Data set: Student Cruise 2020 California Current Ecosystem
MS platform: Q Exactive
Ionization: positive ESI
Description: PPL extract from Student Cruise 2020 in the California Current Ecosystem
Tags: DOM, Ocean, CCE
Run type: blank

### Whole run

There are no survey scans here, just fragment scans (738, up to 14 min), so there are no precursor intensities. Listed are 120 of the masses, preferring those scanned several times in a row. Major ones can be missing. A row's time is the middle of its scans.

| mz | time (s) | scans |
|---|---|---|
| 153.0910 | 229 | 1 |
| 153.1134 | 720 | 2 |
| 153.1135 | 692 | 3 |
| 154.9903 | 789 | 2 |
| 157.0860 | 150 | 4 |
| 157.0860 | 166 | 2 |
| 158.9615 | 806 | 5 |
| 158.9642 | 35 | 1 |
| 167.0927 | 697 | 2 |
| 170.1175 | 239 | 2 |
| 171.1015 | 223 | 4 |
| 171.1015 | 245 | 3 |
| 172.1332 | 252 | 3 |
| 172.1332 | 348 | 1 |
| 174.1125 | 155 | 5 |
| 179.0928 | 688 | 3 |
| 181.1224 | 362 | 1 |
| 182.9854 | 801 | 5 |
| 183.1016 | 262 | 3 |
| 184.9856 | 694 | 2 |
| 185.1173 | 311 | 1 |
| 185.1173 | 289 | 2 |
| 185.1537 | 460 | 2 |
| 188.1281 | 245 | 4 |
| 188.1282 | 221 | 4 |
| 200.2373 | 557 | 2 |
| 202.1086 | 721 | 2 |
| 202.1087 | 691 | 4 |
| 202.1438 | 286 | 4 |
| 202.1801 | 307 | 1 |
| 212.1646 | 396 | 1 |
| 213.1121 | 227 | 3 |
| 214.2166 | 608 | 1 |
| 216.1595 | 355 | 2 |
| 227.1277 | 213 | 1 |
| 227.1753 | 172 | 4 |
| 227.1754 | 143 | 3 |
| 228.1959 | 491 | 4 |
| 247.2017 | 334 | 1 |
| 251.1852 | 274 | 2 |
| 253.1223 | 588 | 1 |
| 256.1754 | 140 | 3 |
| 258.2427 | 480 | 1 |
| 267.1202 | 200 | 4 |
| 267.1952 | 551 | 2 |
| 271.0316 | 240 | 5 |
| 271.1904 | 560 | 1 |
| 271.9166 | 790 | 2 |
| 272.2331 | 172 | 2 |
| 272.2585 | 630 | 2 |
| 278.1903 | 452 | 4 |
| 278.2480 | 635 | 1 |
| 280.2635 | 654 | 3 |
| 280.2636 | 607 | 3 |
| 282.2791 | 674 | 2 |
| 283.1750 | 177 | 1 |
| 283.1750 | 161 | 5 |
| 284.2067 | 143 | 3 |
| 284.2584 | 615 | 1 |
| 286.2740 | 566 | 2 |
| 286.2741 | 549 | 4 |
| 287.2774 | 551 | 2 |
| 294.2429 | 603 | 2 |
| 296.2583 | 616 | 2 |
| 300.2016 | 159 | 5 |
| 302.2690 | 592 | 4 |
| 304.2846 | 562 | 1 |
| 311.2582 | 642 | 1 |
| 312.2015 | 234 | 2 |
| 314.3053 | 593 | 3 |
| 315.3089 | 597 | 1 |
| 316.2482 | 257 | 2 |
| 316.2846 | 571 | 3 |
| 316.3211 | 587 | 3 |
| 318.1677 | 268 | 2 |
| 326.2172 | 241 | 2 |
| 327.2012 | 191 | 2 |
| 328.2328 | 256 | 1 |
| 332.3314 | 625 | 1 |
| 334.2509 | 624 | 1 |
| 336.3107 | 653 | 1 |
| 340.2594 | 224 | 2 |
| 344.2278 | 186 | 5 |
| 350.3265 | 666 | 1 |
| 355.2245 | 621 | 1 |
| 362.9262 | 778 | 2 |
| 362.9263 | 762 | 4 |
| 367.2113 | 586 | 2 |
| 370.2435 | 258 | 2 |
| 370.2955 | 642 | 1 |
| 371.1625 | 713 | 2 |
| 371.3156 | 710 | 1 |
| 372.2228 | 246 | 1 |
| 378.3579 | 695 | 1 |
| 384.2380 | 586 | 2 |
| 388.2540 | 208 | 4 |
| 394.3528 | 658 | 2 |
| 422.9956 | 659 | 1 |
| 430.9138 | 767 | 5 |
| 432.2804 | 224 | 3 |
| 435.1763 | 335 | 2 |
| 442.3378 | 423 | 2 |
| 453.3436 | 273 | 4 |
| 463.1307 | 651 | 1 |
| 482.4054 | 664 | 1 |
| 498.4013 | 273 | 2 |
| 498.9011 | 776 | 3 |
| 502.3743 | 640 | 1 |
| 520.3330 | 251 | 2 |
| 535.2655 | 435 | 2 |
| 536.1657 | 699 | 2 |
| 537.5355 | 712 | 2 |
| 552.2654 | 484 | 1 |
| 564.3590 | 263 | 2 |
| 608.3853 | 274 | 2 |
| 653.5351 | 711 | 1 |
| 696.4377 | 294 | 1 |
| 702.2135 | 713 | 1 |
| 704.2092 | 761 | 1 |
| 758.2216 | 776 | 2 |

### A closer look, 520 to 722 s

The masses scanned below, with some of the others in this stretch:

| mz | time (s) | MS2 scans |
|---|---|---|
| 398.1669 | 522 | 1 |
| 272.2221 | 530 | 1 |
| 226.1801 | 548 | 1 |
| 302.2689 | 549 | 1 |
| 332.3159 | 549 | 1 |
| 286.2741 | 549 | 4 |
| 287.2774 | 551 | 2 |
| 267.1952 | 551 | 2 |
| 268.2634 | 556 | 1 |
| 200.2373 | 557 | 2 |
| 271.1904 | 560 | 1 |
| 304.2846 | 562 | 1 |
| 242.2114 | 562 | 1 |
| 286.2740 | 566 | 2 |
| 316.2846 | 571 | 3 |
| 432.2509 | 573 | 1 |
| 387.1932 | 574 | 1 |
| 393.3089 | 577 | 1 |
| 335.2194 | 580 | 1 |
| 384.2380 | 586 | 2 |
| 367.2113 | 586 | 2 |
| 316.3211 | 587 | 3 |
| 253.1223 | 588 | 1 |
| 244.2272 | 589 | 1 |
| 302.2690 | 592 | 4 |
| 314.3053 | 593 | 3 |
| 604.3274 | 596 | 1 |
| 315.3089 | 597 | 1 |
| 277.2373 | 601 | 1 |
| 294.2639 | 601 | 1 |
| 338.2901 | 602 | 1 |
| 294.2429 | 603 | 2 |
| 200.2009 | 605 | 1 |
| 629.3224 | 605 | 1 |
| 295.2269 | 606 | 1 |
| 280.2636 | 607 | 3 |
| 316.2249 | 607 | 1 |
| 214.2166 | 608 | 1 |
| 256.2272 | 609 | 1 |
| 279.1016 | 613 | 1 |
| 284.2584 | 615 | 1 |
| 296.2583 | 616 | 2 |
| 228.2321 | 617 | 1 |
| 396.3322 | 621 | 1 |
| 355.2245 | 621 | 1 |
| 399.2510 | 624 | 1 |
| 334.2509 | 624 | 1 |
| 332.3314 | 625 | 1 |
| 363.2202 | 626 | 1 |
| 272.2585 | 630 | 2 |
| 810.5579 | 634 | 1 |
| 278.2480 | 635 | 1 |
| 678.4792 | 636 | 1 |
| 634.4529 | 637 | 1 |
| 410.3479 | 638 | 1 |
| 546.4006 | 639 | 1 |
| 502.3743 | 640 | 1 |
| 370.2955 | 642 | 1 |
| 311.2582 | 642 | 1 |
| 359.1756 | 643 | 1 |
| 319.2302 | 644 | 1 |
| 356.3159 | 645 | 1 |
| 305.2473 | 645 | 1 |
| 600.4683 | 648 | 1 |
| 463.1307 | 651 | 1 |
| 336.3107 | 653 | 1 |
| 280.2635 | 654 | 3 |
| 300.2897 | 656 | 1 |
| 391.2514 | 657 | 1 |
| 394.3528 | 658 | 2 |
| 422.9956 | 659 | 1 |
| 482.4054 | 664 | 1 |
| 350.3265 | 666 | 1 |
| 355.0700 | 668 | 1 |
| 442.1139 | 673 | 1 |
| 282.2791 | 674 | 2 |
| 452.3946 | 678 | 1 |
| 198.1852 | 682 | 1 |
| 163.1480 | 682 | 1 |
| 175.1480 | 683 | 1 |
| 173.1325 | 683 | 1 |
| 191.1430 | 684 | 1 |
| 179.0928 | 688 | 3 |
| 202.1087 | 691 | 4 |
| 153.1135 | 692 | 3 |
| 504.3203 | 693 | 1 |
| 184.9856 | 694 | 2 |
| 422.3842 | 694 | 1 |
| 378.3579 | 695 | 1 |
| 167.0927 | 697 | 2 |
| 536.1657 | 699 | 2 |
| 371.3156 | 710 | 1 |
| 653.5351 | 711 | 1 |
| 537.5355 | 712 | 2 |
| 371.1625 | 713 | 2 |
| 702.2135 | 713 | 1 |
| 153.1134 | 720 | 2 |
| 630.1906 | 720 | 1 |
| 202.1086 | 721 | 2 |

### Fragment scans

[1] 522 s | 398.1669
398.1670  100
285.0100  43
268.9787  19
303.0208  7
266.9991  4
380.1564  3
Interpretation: Likely siloxane background ion.

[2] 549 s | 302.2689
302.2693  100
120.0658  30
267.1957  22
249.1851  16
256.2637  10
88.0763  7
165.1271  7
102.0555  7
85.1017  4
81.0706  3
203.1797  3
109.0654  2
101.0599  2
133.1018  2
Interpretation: C17H36NO3+; most likely C17H35NO3 as [M+H]+. No structure assigned. Class: Carboxylic acids and derivatives.
Peaks: m/z 81.0706 C6H9+ | m/z 85.1017 C6H13+ | m/z 88.0763 C4H10NO+ | m/z 101.0599 C5H9O2+ | m/z 102.0555 C4H8NO2+ | m/z 109.0654 C7H9O+ | m/z 120.0658 C4H10NO3+ | m/z 133.1018 C10H13+ | m/z 165.1271 C11H17O+ | m/z 203.1797 C15H23+ | m/z 256.2637 C16H34NO+ (CH2O2 lost) | m/z 302.2693 C17H36NO3+ (precursor)
Candidates for C17H35NO3 [M+H]+, with the chance of each: 10% CCCCCCCCCCCCCNC(C(=O)O)C(C)O | 90% other

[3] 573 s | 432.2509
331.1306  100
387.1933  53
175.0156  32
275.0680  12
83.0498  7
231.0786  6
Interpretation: Tentative formulas, best first: C21H39NO6P+, score 0.62. Assuming C21H39NO6P+: assigned ions: 387.1933 C19H32O6P+, 331.1306 C15H24O6P+, 275.0680 C11H16O6P+, 231.0786 C10H16O4P+, 175.0156 C6H8O4P+, 83.0498 C5H7O+. Losses from the precursor: C2H7N to 387.1933.

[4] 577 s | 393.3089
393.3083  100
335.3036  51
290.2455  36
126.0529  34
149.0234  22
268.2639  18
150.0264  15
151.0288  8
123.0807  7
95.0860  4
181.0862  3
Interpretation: [M+Na]+ of C21H42N2O3; probably Myristamidopropyl betaine, CCCCCCCCCCCCCC(=O)NCCC[N+](C)(C)CC(=O)[O-] or a near isomer. Class: Carboxylic acids and derivatives.
Peaks: m/z 95.0860 C7H11+ | m/z 123.0807 C8H11O+ | m/z 126.0529 C4H9NNaO2+ | m/z 181.0862 C10H13O3+ | m/z 268.2639 C17H34NO+ | m/z 290.2455 C17H33NNaO+ | m/z 335.3036 C19H40N2NaO+ (C2H2O2 lost) | m/z 393.3083 C21H42N2NaO3+ (precursor)

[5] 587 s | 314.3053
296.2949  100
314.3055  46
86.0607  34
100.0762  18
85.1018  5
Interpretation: C19H40NO2+; most likely C19H39NO2 as [M+H]+. No structure assigned.
Peaks: m/z 85.1018 C6H13+ | m/z 86.0607 C4H8NO+ | m/z 100.0762 C5H10NO+ | m/z 296.2949 C19H38NO+ (H2O lost) | m/z 314.3055 C19H40NO2+ (precursor)

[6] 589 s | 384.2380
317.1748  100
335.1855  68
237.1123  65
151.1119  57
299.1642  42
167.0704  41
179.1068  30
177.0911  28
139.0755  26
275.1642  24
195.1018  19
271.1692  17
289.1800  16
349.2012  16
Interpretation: C20H34NO6+; most likely C20H30O6 as [M+NH4]+. No structure assigned.
Peaks: m/z 139.0755 C8H11O2+ | m/z 151.1119 C10H15O+ | m/z 167.0704 C9H11O3+ | m/z 177.0911 C11H13O2+ | m/z 179.1068 C11H15O2+ | m/z 195.1018 C11H15O3+ | m/z 237.1123 C13H17O4+ | m/z 271.1692 C18H23O2+ | m/z 275.1642 C17H23O3+ | m/z 289.1800 C18H25O3+ | m/z 299.1642 C19H23O3+ | m/z 317.1748 C19H25O4+ | m/z 335.1855 C19H27O5+ | m/z 349.2012 C20H29O5+ (H2O + NH3 lost)

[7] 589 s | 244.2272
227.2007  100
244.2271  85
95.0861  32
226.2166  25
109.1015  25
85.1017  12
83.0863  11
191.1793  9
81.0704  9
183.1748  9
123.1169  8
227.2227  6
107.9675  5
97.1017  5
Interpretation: Tentatively N-lauroylethanolamine, CCCCCCCCCCCC(=O)NCCO or a related isomer (C14H29NO2, [M+H]+). Class: Organonitrogen compounds.
Peaks: m/z 81.0704 C6H9+ | m/z 83.0863 C6H11+ | m/z 85.1017 C6H13+ | m/z 95.0861 C7H11+ | m/z 97.1017 C7H13+ | m/z 109.1015 C8H13+ | m/z 123.1169 C9H15+ | m/z 183.1748 C12H23O+ (C2H7NO lost) | m/z 191.1793 C14H23+ (2 H2O + NH3 lost) | m/z 226.2166 C14H28NO+ (H2O lost) | m/z 227.2007 C14H27O2+ (NH3 lost) | m/z 244.2271 C14H30NO2+ (precursor)

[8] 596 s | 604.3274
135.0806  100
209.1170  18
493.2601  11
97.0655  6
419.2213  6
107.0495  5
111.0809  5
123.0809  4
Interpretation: Likely CC(C)(c1ccc(O)cc1)c1ccc(OCC(O)COc2ccc(C(C)(C)c3ccc(OCC(O)CO)cc3)cc2)cc1 (C36H42O7, [M+NH4]+). Class: Benzene and substituted derivatives.
Peaks: m/z 97.0655 C6H9O+ | m/z 107.0495 C7H7O+ | m/z 111.0809 C7H11O+ | m/z 123.0809 C8H11O+ | m/z 135.0806 C9H11O+ | m/z 209.1170 C12H17O3+ | m/z 493.2601 C30H37O6+
Candidates for C36H42O7 [M+NH4]+, with the chance of each: 74% CC(C)(c1ccc(O)cc1)c1ccc(OCC(O)COc2ccc(C(C)(C)c3ccc(OCC(O)CO)cc3)cc2)cc1 | 4% CC(C)(c1ccc(OCC(O)CO)cc1)c1ccc(Oc2ccc(C(C)(C)c3ccc(OCC(O)CO)cc3)cc2)cc1 | 22% other

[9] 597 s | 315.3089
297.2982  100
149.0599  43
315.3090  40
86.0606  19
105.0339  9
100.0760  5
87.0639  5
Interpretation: The ion is C19H40NO2+. The selected precursor is its M+1 isotope peak.

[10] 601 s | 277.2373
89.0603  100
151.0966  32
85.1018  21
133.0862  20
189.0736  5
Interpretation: The ion is C15H33O4+. Class: Organooxygen compounds.
Peaks: m/z 85.1018 C6H13+ | m/z 151.0966 C6H15O4+

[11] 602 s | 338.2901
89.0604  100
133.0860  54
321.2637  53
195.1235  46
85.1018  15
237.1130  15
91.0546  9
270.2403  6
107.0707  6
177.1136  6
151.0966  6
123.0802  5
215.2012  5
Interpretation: C17H40NO5+; most likely C17H36O5 as [M+NH4]+. No structure assigned. Class: Organooxygen compounds.
Peaks: m/z 85.1018 C6H13+ | m/z 91.0546 C7H7+ | m/z 107.0707 C4H11O3+ | m/z 123.0802 C8H11O+ | m/z 151.0966 C6H15O4+ | m/z 195.1235 C8H19O5+ | m/z 321.2637 C17H37O5+ (NH3 lost)
Candidates for C17H36O5 [M+NH4]+, with the chance of each: 34% 2-[2-[2-(2-nonoxyethoxy)ethoxy]ethoxy]ethanol, CCCCCCCCCOCCOCCOCCOCCO | 6% 2-[2-[2-[2-(7-methyloctoxy)ethoxy]ethoxy]ethoxy]ethanol, CC(C)CCCCCCOCCOCCOCCOCCO | 60% other

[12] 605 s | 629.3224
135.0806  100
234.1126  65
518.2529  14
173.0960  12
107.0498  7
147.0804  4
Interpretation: C37H45N2O7+; most likely C37H41NO7 as [M+NH4]+. No structure assigned.
Peaks: m/z 107.0498 C7H7O+ | m/z 135.0806 C9H11O+ | m/z 147.0804 C10H11O+ | m/z 173.0960 C12H13O+ | m/z 234.1126 C13H16NO3+
Candidates for C37H41NO7 [M+NH4]+, with the chance of each: 19% CC(C)(c1ccc(O)cc1)c1ccc(OCC(O)COc2ccc(C(C)(C)c3ccc(OCC4CNC(=O)O4)cc3)cc2)cc1 (in silico) | 81% other

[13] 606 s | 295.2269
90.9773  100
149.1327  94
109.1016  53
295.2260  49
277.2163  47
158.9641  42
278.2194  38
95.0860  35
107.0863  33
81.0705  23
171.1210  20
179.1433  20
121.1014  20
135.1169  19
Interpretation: The ion is C18H31O3+.
Peaks: m/z 81.0705 C6H9+ | m/z 95.0860 C7H11+ | m/z 107.0863 C8H11+ | m/z 109.1016 C8H13+ | m/z 121.1014 C9H13+ | m/z 135.1169 C10H15+ | m/z 149.1327 C11H17+ | m/z 179.1433 C12H19O+ | m/z 277.2163 C18H29O2+ (H2O lost) | m/z 295.2260 C18H31O3+ (precursor)

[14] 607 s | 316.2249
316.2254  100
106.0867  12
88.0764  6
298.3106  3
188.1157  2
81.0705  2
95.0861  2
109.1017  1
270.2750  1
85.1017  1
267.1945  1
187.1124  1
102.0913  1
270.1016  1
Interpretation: Tentatively the lipid FA 18:3;O amide (C18H31NO2, [M+Na]+). Another ion of the same compound would help confirm this.
Peaks: m/z 81.0705 C6H9+ | m/z 85.1017 C6H13+ | m/z 88.0764 C4H10NO+ | m/z 95.0861 C7H11+ | m/z 102.0913 C5H12NO+ | m/z 106.0867 C4H12NO2+ | m/z 109.1017 C8H13+ | m/z 316.2254 C18H31NNaO2+ (precursor)

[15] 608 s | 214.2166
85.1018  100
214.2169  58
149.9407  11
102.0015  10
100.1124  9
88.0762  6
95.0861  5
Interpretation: The ion is C13H28NO+.
Peaks: m/z 85.1018 C6H13+ | m/z 88.0762 C4H10NO+ | m/z 95.0861 C7H11+ | m/z 100.1124 C6H14N+ | m/z 214.2169 C13H28NO+ (precursor)

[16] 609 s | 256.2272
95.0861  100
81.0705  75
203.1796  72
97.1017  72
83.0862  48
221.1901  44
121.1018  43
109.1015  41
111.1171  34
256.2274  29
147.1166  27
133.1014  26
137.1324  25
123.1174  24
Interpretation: The ion is C15H30NO2+.
Peaks: m/z 81.0705 C6H9+ | m/z 83.0862 C6H11+ | m/z 95.0861 C7H11+ | m/z 97.1017 C7H13+ | m/z 109.1015 C8H13+ | m/z 111.1171 C8H15+ | m/z 121.1018 C9H13+ | m/z 123.1174 C9H15+ | m/z 133.1014 C10H13+ | m/z 137.1324 C10H17+ | m/z 203.1796 C15H23+ (2 H2O + NH3 lost) | m/z 221.1901 C15H25O+ (H2O + NH3 lost) | m/z 256.2274 C15H30NO2+ (precursor)

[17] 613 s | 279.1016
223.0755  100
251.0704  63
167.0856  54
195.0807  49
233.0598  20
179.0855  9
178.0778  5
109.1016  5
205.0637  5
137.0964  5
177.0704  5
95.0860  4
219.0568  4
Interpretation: The ion is C18H15O3+.
Peaks: m/z 167.0856 C13H11+ | m/z 177.0704 C14H9+ | m/z 179.0855 C14H11+ | m/z 195.0807 C14H11O+ (C4H4O2 lost) | m/z 223.0755 C15H11O2+ (C3H4O lost) | m/z 233.0598 C16H9O2+ (C2H6O lost) | m/z 251.0704 C16H11O3+ (C2H4 lost)

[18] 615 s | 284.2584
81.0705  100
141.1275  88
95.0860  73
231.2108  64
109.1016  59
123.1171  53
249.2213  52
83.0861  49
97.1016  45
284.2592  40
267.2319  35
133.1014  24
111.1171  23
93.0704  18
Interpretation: The ion is C17H34NO2+.
Peaks: m/z 81.0705 C6H9+ | m/z 83.0861 C6H11+ | m/z 93.0704 C7H9+ | m/z 95.0860 C7H11+ | m/z 97.1016 C7H13+ | m/z 109.1016 C8H13+ | m/z 111.1171 C8H15+ | m/z 123.1171 C9H15+ | m/z 133.1014 C10H13+ | m/z 141.1275 C9H17O+ | m/z 231.2108 C17H27+ (2 H2O + NH3 lost) | m/z 249.2213 C17H29O+ (H2O + NH3 lost) | m/z 267.2319 C17H31O2+ (NH3 lost) | m/z 284.2592 C17H34NO2+ (precursor)

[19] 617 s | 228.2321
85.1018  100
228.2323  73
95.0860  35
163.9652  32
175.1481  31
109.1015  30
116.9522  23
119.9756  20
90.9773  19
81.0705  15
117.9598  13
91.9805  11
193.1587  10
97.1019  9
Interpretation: The ion is C14H30NO+.
Peaks: m/z 81.0705 C6H9+ | m/z 85.1018 C6H13+ | m/z 95.0860 C7H11+ | m/z 97.1019 C7H13+ | m/z 109.1015 C8H13+ | m/z 228.2323 C14H30NO+ (precursor)

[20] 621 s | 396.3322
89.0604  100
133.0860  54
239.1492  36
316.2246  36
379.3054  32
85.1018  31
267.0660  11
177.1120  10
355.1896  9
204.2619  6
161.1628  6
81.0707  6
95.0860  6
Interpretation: C20H46NO6+; most likely C20H42O6 as [M+NH4]+. No structure assigned. Class: Organooxygen compounds.
Peaks: m/z 81.0707 C6H9+ | m/z 85.1018 C6H13+ | m/z 89.0604 C4H9O2+ | m/z 95.0860 C7H11+ | m/z 133.0860 C6H13O3+ | m/z 177.1120 C8H17O4+ | m/z 239.1492 C10H23O6+
Candidates for C20H42O6 [M+NH4]+, with the chance of each: 52% 2-[2-[2-[2-(2-decoxyethoxy)ethoxy]ethoxy]ethoxy]ethanol, CCCCCCCCCCOCCOCCOCCOCCOCCO | 6% CCCCC(C)CCCCOCCOCCOCCOCCOCCO | 5% CCCCCCC(C)CCOCCOCCOCCOCCOCCO | 4% CC(C)CCCCCCCOCCOCCOCCOCCOCCO | 4% CCCCCC(C)CCCOCCOCCOCCOCCOCCO | 29% other

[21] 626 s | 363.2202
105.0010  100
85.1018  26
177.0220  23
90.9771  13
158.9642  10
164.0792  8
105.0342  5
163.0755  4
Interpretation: C18H35O5S+; most likely C18H34O5S as [M+H]+. No structure assigned. Class: Carboxylic acids and derivatives.
Peaks: m/z 85.1018 C6H13+ | m/z 105.0010 C3H5O2S+ | m/z 105.0342 C7H5O+ | m/z 163.0755 C10H11O2+ | m/z 177.0220 C6H9O4S+
Candidates for C18H34O5S [M+H]+, with the chance of each: 12% CCCCCCCCCCCCOC(=O)CCS(=O)CCC(=O)O (in silico) | 88% other

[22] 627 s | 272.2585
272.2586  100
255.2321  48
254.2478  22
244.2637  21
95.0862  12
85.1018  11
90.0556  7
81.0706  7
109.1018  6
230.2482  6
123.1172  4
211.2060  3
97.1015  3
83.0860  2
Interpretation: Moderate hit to Myristoyl Ethanolamide, CCCCCCCCCCCCCC(=O)NCCO; C16H33NO2 as [M+H]+. The formula is firmer than the structure. Lipid shorthand: NAE 14:0. Chain isomers are possible. Class: Organonitrogen compounds.
Peaks: m/z 81.0706 C6H9+ | m/z 83.0860 C6H11+ | m/z 85.1018 C6H13+ | m/z 95.0862 C7H11+ | m/z 97.1015 C7H13+ | m/z 109.1018 C8H13+ | m/z 123.1172 C9H15+ | m/z 211.2060 C14H27O+ (C2H7NO lost) | m/z 254.2478 C16H32NO+ (H2O lost) | m/z 255.2321 C16H31O2+ (NH3 lost) | m/z 272.2586 C16H34NO2+ (precursor)

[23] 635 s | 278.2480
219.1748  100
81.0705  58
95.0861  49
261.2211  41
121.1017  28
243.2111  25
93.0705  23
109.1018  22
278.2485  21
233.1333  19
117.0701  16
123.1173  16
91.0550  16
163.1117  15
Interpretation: The ion is C18H32NO+.
Peaks: m/z 81.0705 C6H9+ | m/z 91.0550 C7H7+ | m/z 93.0705 C7H9+ | m/z 95.0861 C7H11+ | m/z 109.1018 C8H13+ | m/z 117.0701 C9H9+ | m/z 121.1017 C9H13+ | m/z 123.1173 C9H15+ | m/z 163.1117 C11H15O+ | m/z 219.1748 C15H23O+ (C3H9N lost) | m/z 243.2111 C18H27+ (H2O + NH3 lost) | m/z 278.2485 C18H32NO+ (precursor)

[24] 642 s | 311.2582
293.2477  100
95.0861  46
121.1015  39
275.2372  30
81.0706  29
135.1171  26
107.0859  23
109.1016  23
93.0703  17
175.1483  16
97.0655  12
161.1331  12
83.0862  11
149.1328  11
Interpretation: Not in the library, but it fragments like FA 20:2 offset by +1.9793 = +O -CH2. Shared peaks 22, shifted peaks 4. Ion C19H35O3+, neutral C19H34O3. The formula is firmer than the structure.
Peaks: m/z 81.0706 C6H9+ | m/z 83.0862 C6H11+ | m/z 93.0703 C7H9+ | m/z 95.0861 C7H11+ | m/z 97.0655 C6H9O+ | m/z 107.0859 C8H11+ | m/z 109.1016 C8H13+ | m/z 121.1015 C9H13+ | m/z 135.1171 C10H15+ | m/z 149.1328 C11H17+ | m/z 161.1331 C12H17+ | m/z 275.2372 C19H31O+ (2 H2O lost) | m/z 293.2477 C19H33O2+ (H2O lost)

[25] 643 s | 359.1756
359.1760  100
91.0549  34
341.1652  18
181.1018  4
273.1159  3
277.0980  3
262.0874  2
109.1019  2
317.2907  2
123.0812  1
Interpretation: C23H23N2O2+; most likely C23H22N2O2 as [M+H]+. No structure assigned.
Peaks: m/z 91.0549 C7H7+ | m/z 109.1019 C8H13+ | m/z 123.0812 C8H11O+ | m/z 181.1018 C14H13+ | m/z 262.0874 C17H12NO2+ (C6H11N lost) | m/z 277.0980 C17H13N2O2+ (C6H10 lost) | m/z 341.1652 C23H21N2O+ (H2O lost) | m/z 359.1760 C23H23N2O2+ (precursor)

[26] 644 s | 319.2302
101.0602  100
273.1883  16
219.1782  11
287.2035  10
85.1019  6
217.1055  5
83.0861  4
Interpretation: C17H35O3S+; most likely C17H34O3S as [M+H]+. No structure assigned. Class: Fatty Acyls.
Peaks: m/z 83.0861 C6H11+ | m/z 85.1019 C6H13+ | m/z 101.0602 C5H9O2+ | m/z 219.1782 C12H27OS+ | m/z 273.1883 C15H29O2S+ (C2H6O lost)
Candidates for C17H34O3S [M+H]+, with the chance of each: 18% methyl 3-dodecylsulfinylbutanoate, CCCCCCCCCCCCS(=O)C(C)CC(=O)OC | 13% methyl 3-dodecylsulfinyl-2-methylpropanoate, CCCCCCCCCCCCS(=O)CC(C)C(=O)OC | 69% other

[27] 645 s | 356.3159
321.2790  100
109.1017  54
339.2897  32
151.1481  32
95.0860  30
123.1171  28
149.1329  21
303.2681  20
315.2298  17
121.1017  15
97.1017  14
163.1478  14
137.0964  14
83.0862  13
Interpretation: C21H42NO3+; most likely C21H38O3 as [M+NH4]+. No structure assigned.
Peaks: m/z 83.0862 C6H11+ | m/z 95.0860 C7H11+ | m/z 97.1017 C7H13+ | m/z 109.1017 C8H13+ | m/z 121.1017 C9H13+ | m/z 123.1171 C9H15+ | m/z 137.0964 C9H13O+ | m/z 149.1329 C11H17+ | m/z 151.1481 C11H19+ | m/z 163.1478 C12H19+ | m/z 321.2790 C21H37O2+ (H2O + NH3 lost) | m/z 339.2897 C21H39O3+ (NH3 lost)

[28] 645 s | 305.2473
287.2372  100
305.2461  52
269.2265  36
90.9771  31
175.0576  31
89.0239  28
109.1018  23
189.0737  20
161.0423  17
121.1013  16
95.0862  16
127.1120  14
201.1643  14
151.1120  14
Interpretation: Losses from the precursor: H2O to 287.2372, 2 H2O to 269.2265. Small ions: 151.1120 C10H15O+, 127.1120 C8H15O+, 121.1013 C9H13+, 109.1018 C8H13+, 95.0862 C7H11+, 89.0239 C3H5O3+.

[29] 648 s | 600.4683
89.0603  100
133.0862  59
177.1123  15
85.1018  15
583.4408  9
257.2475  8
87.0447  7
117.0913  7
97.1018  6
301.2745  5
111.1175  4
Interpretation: C30H66NO10+; most likely C30H62O10 as [M+NH4]+. No structure assigned. Class: Organooxygen compounds.
Peaks: m/z 85.1018 C6H13+ | m/z 87.0447 C4H7O2+ | m/z 89.0603 C4H9O2+ | m/z 97.1018 C7H13+ | m/z 111.1175 C8H15+ | m/z 117.0913 C6H13O2+ | m/z 133.0862 C6H13O3+ | m/z 177.1123 C8H17O4+ | m/z 257.2475 C16H33O2+ | m/z 301.2745 C18H37O3+
Candidates for C30H62O10 [M+NH4]+, with the chance of each: 51% CCCCCCCCCCOCC(C)OCC(C)OCCOCCOCCOCCOCCOCCOCCO | 3% Polidocanol, CCCCCCCCCCCCOCCOCCOCCOCCOCCOCCOCCOCCOCCO | 46% other

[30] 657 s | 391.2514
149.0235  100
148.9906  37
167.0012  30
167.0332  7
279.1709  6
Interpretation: Tentative formulas, best first: C20H39O5S+, score 0.89. Top candidate: [M+H]+ of C20H38O5S. Assuming C20H39O5S+: fragments: 167.0012 C4H7O5S+, 148.9906 C4H5O4S+.

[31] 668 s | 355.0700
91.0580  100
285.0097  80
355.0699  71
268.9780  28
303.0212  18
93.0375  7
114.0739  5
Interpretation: Likely siloxane background ion.

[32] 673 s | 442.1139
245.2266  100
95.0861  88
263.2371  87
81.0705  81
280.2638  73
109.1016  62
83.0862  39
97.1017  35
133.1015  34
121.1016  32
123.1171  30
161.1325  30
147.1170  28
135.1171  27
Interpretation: Small ions: 147.1170 C11H15+, 135.1171 C10H15+, 133.1015 C10H13+, 123.1171 C9H15+, 121.1016 C9H13+, 109.1016 C8H13+, 97.1017 C7H13+, 95.0861 C7H11+, 83.0862 C6H11+, 81.0705 C6H9+.

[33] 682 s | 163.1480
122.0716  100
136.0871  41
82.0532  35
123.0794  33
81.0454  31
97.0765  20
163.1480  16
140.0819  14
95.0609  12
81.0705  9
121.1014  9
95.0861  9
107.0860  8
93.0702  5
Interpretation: The ion is C12H19+. Possibly formed in the source. Some main peaks are unassigned, so the spectrum may be mixed.

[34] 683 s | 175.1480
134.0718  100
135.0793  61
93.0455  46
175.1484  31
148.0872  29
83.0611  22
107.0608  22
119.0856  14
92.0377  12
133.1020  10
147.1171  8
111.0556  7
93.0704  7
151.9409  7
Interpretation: The ion is C13H19+. Possibly formed in the source. Some main peaks are unassigned, so the spectrum may be mixed.

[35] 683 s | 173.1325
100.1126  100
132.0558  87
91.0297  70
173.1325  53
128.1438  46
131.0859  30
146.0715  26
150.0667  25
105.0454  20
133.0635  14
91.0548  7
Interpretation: Ion formula probably C13H17+. The call may need more than this one scan. Some main peaks are unassigned, so the spectrum may be mixed.

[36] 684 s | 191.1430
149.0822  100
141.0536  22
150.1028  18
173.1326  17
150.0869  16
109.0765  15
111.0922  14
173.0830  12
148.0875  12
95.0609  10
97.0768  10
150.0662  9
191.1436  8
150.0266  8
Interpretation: Ion formula probably C13H19O+. The call may need more than this one scan. Some main peaks are unassigned, so the spectrum may be mixed.

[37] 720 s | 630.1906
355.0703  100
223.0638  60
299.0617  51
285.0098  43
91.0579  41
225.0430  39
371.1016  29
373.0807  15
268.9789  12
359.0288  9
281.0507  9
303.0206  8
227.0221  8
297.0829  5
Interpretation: Likely siloxane background ion.

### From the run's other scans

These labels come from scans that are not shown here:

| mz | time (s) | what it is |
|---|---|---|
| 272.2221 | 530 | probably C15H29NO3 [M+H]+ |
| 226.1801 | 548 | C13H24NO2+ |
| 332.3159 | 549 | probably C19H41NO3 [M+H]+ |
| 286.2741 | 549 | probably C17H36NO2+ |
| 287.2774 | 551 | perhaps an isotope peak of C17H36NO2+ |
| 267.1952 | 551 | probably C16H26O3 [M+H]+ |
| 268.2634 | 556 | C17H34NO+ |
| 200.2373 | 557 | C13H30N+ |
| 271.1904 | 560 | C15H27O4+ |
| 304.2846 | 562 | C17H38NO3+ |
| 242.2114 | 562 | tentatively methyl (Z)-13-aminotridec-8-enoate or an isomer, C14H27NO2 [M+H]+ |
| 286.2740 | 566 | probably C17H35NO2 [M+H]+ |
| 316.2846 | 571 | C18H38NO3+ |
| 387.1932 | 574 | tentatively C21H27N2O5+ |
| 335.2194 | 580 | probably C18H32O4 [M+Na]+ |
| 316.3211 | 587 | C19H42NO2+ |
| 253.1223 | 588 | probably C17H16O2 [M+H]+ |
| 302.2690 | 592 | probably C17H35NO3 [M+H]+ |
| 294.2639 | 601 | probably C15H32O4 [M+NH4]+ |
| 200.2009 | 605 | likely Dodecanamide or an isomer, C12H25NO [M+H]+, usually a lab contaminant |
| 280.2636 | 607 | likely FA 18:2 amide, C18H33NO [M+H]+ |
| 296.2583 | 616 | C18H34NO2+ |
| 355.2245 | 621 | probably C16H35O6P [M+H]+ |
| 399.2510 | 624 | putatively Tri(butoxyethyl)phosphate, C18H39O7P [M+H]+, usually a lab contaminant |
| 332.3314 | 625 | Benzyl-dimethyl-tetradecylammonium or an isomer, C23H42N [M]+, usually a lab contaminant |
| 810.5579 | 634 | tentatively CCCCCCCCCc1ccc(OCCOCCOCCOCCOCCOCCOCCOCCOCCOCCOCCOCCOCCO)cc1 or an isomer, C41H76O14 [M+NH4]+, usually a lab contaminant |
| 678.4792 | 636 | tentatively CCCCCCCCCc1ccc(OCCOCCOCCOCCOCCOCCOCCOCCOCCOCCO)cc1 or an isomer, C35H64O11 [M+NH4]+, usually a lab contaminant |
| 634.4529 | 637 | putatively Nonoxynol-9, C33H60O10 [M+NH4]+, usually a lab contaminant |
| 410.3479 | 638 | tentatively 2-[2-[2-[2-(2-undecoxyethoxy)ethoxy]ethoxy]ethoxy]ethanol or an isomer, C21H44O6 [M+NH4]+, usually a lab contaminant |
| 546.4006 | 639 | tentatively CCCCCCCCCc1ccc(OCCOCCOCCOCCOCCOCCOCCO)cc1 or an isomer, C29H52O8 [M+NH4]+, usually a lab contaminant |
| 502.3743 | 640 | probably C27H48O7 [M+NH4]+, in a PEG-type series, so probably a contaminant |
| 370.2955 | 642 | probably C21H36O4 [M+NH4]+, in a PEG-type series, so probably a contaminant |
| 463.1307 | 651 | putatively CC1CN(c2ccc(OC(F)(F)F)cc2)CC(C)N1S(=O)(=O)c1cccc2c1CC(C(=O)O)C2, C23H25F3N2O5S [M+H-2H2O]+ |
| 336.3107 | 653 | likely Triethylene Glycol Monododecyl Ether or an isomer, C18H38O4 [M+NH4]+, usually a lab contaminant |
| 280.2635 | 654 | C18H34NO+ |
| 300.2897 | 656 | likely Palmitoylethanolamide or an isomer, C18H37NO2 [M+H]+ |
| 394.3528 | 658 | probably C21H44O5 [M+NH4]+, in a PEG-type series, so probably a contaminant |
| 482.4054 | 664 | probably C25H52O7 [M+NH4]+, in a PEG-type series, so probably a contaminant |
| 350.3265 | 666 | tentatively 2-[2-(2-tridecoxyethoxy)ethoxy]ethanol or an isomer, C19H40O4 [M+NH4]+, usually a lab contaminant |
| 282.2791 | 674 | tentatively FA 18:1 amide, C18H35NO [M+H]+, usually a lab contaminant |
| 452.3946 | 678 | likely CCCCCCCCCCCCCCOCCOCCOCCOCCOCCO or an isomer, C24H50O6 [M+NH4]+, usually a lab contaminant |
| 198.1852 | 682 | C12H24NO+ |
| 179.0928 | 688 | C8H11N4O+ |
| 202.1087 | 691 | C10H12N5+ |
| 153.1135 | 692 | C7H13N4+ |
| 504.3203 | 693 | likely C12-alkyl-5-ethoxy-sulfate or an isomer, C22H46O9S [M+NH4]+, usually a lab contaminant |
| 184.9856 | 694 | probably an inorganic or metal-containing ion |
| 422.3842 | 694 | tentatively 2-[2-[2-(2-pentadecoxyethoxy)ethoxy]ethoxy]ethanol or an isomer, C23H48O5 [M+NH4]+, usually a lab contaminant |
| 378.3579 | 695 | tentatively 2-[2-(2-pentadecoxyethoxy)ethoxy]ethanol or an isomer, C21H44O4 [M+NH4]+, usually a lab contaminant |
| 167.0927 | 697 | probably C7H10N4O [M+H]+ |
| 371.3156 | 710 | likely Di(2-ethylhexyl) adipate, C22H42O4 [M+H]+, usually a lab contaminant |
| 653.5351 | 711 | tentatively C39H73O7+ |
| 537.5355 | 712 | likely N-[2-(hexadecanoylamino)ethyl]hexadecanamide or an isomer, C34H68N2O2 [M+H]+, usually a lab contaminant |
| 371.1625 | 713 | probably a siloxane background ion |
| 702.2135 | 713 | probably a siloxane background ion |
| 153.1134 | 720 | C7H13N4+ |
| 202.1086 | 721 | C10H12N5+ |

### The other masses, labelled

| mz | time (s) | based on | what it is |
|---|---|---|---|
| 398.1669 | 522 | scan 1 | probably a siloxane background ion |
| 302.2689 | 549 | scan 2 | probably C17H35NO3 [M+H]+ |
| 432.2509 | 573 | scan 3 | unknown |
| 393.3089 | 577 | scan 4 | likely Myristamidopropyl betaine or an isomer, C21H42N2O3 [M+Na]+, usually a lab contaminant |
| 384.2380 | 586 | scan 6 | probably C20H30O6 [M+NH4]+ |
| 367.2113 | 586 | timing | probably [M+H]+ of the molecule that gives 384.2380 (C20H30O6) |
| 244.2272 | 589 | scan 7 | tentatively N-lauroylethanolamine or an isomer, C14H29NO2 [M+H]+ |
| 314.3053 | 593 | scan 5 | probably C19H39NO2 [M+H]+ |
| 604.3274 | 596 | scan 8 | likely CC(C)(c1ccc(O)cc1)c1ccc(OCC(O)COc2ccc(C(C)(C)c3ccc(OCC(O)CO)cc3)cc2)cc1, C36H42O7 [M+NH4]+, usually a lab contaminant |
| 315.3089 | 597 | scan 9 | perhaps an isotope peak of C19H40NO2+ |
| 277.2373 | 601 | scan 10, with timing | probably [M+H]+ of the molecule that gives 294.2639 (C15H32O4) |
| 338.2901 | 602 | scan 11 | probably C17H36O5 [M+NH4]+ |
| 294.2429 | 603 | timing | probably [M+H]+ of the molecule that gives 316.2249 (tentatively FA 18:3;O amide) |
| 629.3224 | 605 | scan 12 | probably C37H41NO7 [M+NH4]+ |
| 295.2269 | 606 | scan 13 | C18H31O3+ |
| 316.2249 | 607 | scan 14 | tentatively FA 18:3;O amide, C18H31NO2 [M+Na]+ |
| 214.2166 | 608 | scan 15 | C13H28NO+ |
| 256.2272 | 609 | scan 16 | C15H30NO2+ |
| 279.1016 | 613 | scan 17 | C18H15O3+ |
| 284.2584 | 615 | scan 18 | C17H34NO2+ |
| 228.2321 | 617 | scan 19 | C14H30NO+ |
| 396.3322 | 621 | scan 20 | probably C20H42O6 [M+NH4]+ |
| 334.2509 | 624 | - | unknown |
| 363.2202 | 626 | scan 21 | probably C18H34O5S [M+H]+ |
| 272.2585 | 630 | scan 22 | tentatively Myristoyl Ethanolamide or an isomer, C16H33NO2 [M+H]+ |
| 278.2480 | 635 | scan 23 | C18H32NO+ |
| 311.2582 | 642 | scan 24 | C19H35O3+ |
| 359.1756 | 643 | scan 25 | probably C23H22N2O2 [M+H]+ |
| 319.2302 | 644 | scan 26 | probably C17H34O3S [M+H]+ |
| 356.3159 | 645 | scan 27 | probably C21H38O3 [M+NH4]+ |
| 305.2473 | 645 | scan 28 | unknown |
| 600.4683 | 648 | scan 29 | probably C30H62O10 [M+NH4]+, in a PEG-type series, so probably a contaminant |
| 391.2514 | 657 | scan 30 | unknown |
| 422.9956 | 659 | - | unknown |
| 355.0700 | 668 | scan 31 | probably a siloxane background ion |
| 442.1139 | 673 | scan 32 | unknown |
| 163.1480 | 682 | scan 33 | probably C12H19+ (the spectrum may be mixed) |
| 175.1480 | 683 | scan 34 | probably C13H19+ (the spectrum may be mixed) |
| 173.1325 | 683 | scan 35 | tentatively C13H17+ (the spectrum may be mixed) |
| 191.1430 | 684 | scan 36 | tentatively C13H19O+ (the spectrum may be mixed) |
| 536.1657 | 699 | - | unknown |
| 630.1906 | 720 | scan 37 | probably a siloxane background ion |

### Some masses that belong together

- At 586 s, 2 masses probably come from one molecule, C20H30O6: 384.2380 [M+NH4]+ and 367.2113 [M+H]+.
- At 601 s, 2 masses probably come from one molecule, C15H32O4: 294.2639 [M+NH4]+ and 277.2373 [M+H]+.
- At 607 s, 2 masses probably come from one molecule, tentatively FA 18:3;O amide (C18H31NO2): 316.2249 [M+Na]+ and 294.2429 [M+H]+.